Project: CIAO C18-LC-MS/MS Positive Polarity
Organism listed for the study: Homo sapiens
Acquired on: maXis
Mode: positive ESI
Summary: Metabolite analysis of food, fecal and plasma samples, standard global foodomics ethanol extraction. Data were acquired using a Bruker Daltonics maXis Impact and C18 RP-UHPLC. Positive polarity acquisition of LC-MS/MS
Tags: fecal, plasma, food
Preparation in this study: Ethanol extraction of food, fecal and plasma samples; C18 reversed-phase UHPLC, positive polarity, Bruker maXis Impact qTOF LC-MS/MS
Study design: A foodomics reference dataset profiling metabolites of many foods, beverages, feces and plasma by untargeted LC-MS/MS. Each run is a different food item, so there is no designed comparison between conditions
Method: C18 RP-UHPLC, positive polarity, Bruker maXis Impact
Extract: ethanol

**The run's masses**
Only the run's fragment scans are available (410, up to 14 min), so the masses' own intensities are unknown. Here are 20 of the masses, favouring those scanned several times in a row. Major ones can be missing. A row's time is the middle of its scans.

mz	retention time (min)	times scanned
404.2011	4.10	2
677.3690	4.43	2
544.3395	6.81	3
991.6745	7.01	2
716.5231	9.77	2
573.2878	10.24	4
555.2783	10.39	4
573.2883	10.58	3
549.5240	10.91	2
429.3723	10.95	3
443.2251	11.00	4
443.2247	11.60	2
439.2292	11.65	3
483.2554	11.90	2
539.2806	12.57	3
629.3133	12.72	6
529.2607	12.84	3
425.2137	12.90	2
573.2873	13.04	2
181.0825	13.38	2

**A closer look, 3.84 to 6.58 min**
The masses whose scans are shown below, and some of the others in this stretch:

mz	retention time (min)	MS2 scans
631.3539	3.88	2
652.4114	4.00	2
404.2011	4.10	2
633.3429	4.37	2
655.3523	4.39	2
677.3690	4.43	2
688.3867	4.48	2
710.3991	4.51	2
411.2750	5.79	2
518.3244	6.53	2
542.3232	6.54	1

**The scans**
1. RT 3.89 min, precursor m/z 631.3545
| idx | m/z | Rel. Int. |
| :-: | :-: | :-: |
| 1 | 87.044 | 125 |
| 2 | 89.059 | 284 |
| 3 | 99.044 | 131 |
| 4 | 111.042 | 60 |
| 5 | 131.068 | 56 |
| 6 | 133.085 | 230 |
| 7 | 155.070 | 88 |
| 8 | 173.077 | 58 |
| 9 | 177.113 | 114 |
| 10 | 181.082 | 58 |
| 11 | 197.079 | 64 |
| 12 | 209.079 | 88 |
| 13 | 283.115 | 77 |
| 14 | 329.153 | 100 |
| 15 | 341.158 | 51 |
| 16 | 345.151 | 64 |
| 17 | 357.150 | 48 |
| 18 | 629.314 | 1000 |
Ion formula probably C28H55O15+. This scan alone may not settle the call.

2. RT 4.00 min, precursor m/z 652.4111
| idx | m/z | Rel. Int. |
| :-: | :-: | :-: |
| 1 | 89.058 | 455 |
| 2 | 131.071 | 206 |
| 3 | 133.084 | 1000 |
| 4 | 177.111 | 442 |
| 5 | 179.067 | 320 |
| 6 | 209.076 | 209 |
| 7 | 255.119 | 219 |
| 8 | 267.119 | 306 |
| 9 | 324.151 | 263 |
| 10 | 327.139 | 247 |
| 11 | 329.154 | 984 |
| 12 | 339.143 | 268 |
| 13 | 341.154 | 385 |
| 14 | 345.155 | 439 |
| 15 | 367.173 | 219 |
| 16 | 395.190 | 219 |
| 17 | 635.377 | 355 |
Ion formula probably C28H62NO15+.

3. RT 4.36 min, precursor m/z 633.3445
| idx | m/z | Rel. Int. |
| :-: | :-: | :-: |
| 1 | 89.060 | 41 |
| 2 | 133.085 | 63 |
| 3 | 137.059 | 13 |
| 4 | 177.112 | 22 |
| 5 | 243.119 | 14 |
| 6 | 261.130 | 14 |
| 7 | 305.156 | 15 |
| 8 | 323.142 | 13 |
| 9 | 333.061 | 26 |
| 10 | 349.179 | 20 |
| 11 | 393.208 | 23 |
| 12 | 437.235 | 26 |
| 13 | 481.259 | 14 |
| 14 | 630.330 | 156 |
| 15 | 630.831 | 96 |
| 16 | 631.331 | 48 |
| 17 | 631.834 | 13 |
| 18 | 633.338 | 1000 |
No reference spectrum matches. No formula scored well. Low-mass fragments fit 89.060 C4H9O2+.

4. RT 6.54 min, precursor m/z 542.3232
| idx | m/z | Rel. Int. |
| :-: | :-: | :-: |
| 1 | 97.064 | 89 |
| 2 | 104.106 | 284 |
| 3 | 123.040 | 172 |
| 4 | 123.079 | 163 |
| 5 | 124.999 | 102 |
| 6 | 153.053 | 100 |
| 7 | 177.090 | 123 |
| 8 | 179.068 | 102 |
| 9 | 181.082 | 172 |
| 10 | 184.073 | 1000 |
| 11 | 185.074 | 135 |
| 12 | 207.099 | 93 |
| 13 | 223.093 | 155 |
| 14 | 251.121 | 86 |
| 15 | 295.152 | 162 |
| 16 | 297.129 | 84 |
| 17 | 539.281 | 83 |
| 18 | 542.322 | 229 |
[M+H]+ of LPC 20:5, C28H48NO7P (rule-based lipid annotation).

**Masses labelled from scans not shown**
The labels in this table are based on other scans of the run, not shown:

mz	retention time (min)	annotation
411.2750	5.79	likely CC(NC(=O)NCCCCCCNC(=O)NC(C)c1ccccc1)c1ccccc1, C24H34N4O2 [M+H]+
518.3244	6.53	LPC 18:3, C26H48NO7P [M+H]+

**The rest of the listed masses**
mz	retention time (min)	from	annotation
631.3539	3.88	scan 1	tentatively C28H55O15+
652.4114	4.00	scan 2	tentatively C28H62NO15+
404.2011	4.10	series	likely a PEG-type polymer or detergent, one of a series with steps of C2H4O
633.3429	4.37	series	likely a PEG-type polymer or detergent, one of a series with steps of C2H4O
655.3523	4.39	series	likely a PEG-type polymer or detergent, one of a series with steps of C2H4O
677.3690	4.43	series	likely a PEG-type polymer or detergent, one of a series with steps of C2H4O
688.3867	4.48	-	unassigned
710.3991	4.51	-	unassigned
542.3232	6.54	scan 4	LPC 20:5, C28H48NO7P [M+H]+